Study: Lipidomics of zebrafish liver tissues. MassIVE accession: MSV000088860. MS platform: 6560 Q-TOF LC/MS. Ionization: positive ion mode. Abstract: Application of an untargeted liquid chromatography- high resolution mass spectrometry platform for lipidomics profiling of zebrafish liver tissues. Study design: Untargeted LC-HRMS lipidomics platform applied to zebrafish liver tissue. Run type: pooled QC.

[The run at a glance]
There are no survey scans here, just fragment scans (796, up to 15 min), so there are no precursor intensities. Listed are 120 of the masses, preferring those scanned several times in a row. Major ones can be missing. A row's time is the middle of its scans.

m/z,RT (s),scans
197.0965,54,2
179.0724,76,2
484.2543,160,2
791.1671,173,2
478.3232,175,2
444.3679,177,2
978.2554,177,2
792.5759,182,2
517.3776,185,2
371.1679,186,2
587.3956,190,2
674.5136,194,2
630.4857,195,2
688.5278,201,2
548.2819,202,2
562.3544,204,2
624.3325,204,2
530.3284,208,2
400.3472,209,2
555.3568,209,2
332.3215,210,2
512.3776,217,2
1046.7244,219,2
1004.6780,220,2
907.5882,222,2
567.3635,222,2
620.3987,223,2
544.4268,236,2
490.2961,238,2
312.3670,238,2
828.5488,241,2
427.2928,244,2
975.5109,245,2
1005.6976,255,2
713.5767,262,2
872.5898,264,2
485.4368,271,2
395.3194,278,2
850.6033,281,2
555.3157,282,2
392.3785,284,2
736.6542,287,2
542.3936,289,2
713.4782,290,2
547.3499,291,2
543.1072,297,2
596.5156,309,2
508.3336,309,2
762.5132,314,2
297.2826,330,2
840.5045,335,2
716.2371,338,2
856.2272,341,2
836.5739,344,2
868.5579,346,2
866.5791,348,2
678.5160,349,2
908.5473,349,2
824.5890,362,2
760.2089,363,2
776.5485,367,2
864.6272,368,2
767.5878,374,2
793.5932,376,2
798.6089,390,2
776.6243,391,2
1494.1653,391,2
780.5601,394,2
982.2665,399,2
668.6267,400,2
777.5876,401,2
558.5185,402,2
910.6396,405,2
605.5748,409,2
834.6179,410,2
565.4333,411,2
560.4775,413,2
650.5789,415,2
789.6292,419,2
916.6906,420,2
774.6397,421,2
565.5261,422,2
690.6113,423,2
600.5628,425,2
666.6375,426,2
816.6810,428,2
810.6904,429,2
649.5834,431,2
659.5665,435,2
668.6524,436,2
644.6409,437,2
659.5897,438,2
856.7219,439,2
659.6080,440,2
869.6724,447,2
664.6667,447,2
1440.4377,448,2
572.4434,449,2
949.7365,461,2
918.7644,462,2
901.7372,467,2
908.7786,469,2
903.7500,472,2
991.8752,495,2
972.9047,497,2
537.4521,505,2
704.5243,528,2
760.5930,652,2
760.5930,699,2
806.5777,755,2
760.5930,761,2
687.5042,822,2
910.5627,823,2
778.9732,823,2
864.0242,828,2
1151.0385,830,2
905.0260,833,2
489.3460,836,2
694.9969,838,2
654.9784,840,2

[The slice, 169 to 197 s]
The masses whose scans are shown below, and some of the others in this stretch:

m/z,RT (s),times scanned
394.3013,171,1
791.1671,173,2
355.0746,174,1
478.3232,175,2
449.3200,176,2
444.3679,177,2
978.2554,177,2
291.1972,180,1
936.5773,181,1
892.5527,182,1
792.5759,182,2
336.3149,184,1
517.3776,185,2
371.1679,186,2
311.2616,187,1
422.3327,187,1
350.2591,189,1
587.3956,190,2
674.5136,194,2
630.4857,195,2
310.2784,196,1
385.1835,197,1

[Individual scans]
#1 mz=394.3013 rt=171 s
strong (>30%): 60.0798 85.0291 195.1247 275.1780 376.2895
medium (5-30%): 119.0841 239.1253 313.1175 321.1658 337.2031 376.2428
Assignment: Best ion formula, uncertain: C23H40NO4+. This scan alone may not settle the call.
Annotated peaks:
- 60.0798 C3H10N+
- 85.0291 C4H5O2+
- 195.1247 C11H17NO2+•

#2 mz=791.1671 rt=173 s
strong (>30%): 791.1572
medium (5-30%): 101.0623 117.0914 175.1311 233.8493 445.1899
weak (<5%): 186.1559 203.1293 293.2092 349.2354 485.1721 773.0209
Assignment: Best ion formula, uncertain: C40H32NaO16+. Another ion of the same compound would help confirm this.

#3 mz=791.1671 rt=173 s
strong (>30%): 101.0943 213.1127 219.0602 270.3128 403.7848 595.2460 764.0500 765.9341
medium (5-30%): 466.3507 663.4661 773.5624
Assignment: Best ion formula, uncertain: C40H32NaO16+. Another ion of the same compound would help confirm this.

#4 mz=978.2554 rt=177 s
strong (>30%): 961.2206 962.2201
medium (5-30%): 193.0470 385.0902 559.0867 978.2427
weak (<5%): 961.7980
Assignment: Likely O=C1OCCOC(=O)c2ccc(cc2)C(=O)OCCOC(=O)c2ccc(cc2)C(=O)OCCOC(=O)c2ccc(cc2)C(=O)OCCOC(=O)c2ccc(cc2)C(=O)OCCOC(=O)c2ccc1cc2 (C50H40O20, [M+NH4]+).
Annotated peaks:
- 385.0902 C20H17O8+
- 559.0867 C29H19O12+
- 961.2206 C50H41O20+ loss of NH3
- 962.2201 C50H42O20+•
- 978.2427 precursor
Chance of each structure for C50H40O20 [M+NH4]+:
- 79% O=C1OCCOC(=O)c2ccc(cc2)C(=O)OCCOC(=O)c2ccc(cc2)C(=O)OCCOC(=O)c2ccc(cc2)C(=O)OCCOC(=O)c2ccc(cc2)C(=O)OCCOC(=O)c2ccc1cc2
- 21% not listed

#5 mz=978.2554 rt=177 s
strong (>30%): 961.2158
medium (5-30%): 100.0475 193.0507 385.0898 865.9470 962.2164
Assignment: Likely O=C1OCCOC(=O)c2ccc(cc2)C(=O)OCCOC(=O)c2ccc(cc2)C(=O)OCCOC(=O)c2ccc(cc2)C(=O)OCCOC(=O)c2ccc(cc2)C(=O)OCCOC(=O)c2ccc1cc2 (C50H40O20, [M+NH4]+).
Annotated peaks:
- 385.0898 C20H17O8+
- 961.2158 C50H41O20+ loss of NH3
Chance of each structure for C50H40O20 [M+NH4]+:
- 79% O=C1OCCOC(=O)c2ccc(cc2)C(=O)OCCOC(=O)c2ccc(cc2)C(=O)OCCOC(=O)c2ccc(cc2)C(=O)OCCOC(=O)c2ccc(cc2)C(=O)OCCOC(=O)c2ccc1cc2
- 21% not listed

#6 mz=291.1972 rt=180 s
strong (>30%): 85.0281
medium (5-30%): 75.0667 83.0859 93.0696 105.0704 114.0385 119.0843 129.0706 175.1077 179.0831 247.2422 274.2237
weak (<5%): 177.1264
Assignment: Likely formula C18H26O3 ([M+H]+, ion C18H27O3+).
Annotated peaks:
- 83.0859 C6H11+
- 85.0281 C4H5O2+
- 93.0696 C7H9+
- 105.0704 C8H9+
- 129.0706 C10H9+
- 177.1264 C12H17O+
Chance of each structure for C18H26O3 [M+H]+:
- 35% ethyl (E)-4-[2,5-di(propan-2-yl)phenoxy]but-2-enoate, CCOC(=O)C=CCOc1cc(C(C)C)ccc1C(C)C
- 8% ethyl (E)-4-[2,6-di(propan-2-yl)phenoxy]but-2-enoate, CCOC(=O)C=CCOc1c(C(C)C)cccc1C(C)C
- 5% 3-(1,3-dioxan-2-yl)-1-(4-pentylphenyl)propan-1-one, CCCCCc1ccc(C(=O)CCC2OCCCO2)cc1
- 52% not listed

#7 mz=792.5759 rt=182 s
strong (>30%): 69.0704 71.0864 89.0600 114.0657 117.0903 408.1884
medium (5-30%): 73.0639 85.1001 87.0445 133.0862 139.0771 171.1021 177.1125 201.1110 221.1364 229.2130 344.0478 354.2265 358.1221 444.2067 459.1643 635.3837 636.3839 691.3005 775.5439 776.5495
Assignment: Best ion formula, uncertain: C38H82NO15+.
Annotated peaks:
- 69.0704 C5H9+
- 71.0864 C5H11+
- 73.0639 C4H9O+
- 85.1001 C6H13+
- 87.0445 C4H7O2+
- 89.0600 C4H9O2+
- 117.0903 C6H13O2+
- 133.0862 C6H13O3+
- 171.1021 C9H15O3+
- 177.1125 C8H17O4+
- 201.1110 C10H17O4+
- 354.2265 C19H32NO5+
- 408.1884 C17H30NO10+
- 635.3837 C28H59O15+
- 775.5439 C38H79O15+ loss of NH3

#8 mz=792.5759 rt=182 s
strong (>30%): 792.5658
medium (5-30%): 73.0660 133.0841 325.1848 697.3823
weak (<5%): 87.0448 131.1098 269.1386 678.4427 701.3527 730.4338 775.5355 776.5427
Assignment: Best ion formula, uncertain: C38H82NO15+. This scan alone may not settle the call.

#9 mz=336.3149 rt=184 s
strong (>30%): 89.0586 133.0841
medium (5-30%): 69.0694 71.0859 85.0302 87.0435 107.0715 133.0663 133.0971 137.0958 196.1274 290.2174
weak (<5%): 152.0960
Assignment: Tentatively Triethylene Glycol Monododecyl Ether, CCCCCCCCCCCCOCCOCCOCCO or a related isomer (C18H38O4, [M+NH4]+). Class: Organooxygen compounds. This scan alone may not settle the call.
Annotated peaks:
- 69.0694 C5H9+
- 71.0859 C5H11+
- 87.0435 C4H7O2+
- 137.0958 C9H13O+

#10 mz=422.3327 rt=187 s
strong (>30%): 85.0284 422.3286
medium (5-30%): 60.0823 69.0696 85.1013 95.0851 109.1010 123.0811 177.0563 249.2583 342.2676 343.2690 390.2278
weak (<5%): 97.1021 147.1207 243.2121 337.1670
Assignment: Best ion formula, uncertain: C25H44NO4+. This scan alone may not settle the call.
Annotated peaks:
- 69.0696 C5H9+
- 85.0284 C4H5O2+
- 85.1013 C6H13+
- 95.0851 C7H11+
- 97.1021 C7H13+
- 109.1010 C8H13+
- 123.0811 C8H11O+
- 243.2121 C18H27+
- 249.2583 C18H33+
- 422.3286 precursor

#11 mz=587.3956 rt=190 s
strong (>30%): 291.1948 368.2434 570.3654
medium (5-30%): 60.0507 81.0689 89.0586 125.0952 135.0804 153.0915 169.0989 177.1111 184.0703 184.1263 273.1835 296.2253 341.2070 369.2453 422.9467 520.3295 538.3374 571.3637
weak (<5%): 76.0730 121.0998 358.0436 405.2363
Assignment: Precursor loses NH3 to 570.3654. Small ions: 89.0586 C4H9O2+.

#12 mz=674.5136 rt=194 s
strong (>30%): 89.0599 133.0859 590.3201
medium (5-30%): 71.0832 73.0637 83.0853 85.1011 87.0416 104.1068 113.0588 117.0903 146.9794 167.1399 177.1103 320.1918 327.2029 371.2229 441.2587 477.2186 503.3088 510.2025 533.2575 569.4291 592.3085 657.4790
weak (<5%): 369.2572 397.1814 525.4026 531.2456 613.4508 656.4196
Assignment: Best ion formula, uncertain: C33H72NO12+. This scan alone may not settle the call.
Annotated peaks:
- 73.0637 C4H9O+
- 83.0853 C6H11+
- 85.1011 C6H13+
- 89.0599 C4H9O2+
- 113.0588 C6H9O2+
- 117.0903 C6H13O2+
- 133.0859 C6H13O3+
- 327.2029 C14H31O8+
- 503.3088 C22H47O12+
- 613.4508 C31H65O11+ loss of C2H7NO
- 657.4790 C33H69O12+ loss of NH3

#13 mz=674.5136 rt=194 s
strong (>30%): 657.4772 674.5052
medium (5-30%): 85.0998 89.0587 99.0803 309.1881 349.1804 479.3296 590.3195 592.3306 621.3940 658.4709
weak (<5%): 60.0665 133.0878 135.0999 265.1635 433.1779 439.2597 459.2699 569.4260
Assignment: Best ion formula, uncertain: C33H72NO12+. This scan alone may not settle the call.

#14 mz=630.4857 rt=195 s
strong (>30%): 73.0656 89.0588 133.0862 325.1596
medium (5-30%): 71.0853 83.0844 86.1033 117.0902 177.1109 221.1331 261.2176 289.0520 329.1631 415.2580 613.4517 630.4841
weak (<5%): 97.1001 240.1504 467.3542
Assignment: Tentatively CCCCCCCCCCCOCCOCCOCCOCCOCCOCCOCCOCCOCCOCCO or a related isomer (C31H64O11, [M+NH4]+).
Annotated peaks:
- 71.0853 C5H11+
- 73.0656 C4H9O+
- 83.0844 C6H11+
- 89.0588 C4H9O2+
- 97.1001 C7H13+
- 117.0902 C6H13O2+
- 133.0862 C6H13O3+
- 177.1109 C8H17O4+
- 221.1331 C17H17+
- 467.3542 C24H51O8+
- 613.4517 C31H65O11+ loss of NH3
- 630.4841 precursor
Chance of each structure for C31H64O11 [M+NH4]+:
- 17% CCCCCCCCCCCOCCOCCOCCOCCOCCOCCOCCOCCOCCOCCO
- 3% CCCCCC(CCCCC)OCCOCCOCCOCCOCCOCCOCCOCCOCCOCCO
- 80% not listed

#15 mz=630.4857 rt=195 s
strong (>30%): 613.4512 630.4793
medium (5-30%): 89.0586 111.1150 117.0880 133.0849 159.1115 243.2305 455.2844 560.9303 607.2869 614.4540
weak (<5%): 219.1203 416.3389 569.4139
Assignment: Ion formula C31H68NO11+; adduct and structure open. This scan alone may not settle the call.

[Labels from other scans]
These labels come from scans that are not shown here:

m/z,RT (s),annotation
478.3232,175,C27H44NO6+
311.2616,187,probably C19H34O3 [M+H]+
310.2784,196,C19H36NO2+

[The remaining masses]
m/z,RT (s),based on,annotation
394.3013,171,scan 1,tentatively C23H40NO4+
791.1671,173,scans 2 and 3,tentatively C40H32NaO16+
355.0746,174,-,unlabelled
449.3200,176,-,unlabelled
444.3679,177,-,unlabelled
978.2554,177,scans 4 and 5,"likely O=C1OCCOC(=O)c2ccc(cc2)C(=O)OCCOC(=O)c2ccc(cc2)C(=O)OCCOC(=O)c2ccc(cc2)C(=O)OCCOC(=O)c2ccc(cc2)C(=O)OCCOC(=O)c2ccc1cc2, C50H40O20 [M+NH4]+, usually a lab contaminant"
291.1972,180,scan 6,probably C18H26O3 [M+H]+
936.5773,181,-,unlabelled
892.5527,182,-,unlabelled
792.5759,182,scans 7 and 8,tentatively C38H82NO15+
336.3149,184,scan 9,"tentatively Triethylene Glycol Monododecyl Ether or an isomer, C18H38O4 [M+NH4]+, usually a lab contaminant"
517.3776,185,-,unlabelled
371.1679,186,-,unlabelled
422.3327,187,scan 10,tentatively C25H44NO4+
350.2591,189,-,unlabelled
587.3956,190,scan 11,unlabelled
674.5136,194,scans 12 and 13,tentatively C33H72NO12+
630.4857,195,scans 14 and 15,"tentatively CCCCCCCCCCCOCCOCCOCCOCCOCCOCCOCCOCCOCCOCCO or an isomer, C31H64O11 [M+NH4]+, usually a lab contaminant"
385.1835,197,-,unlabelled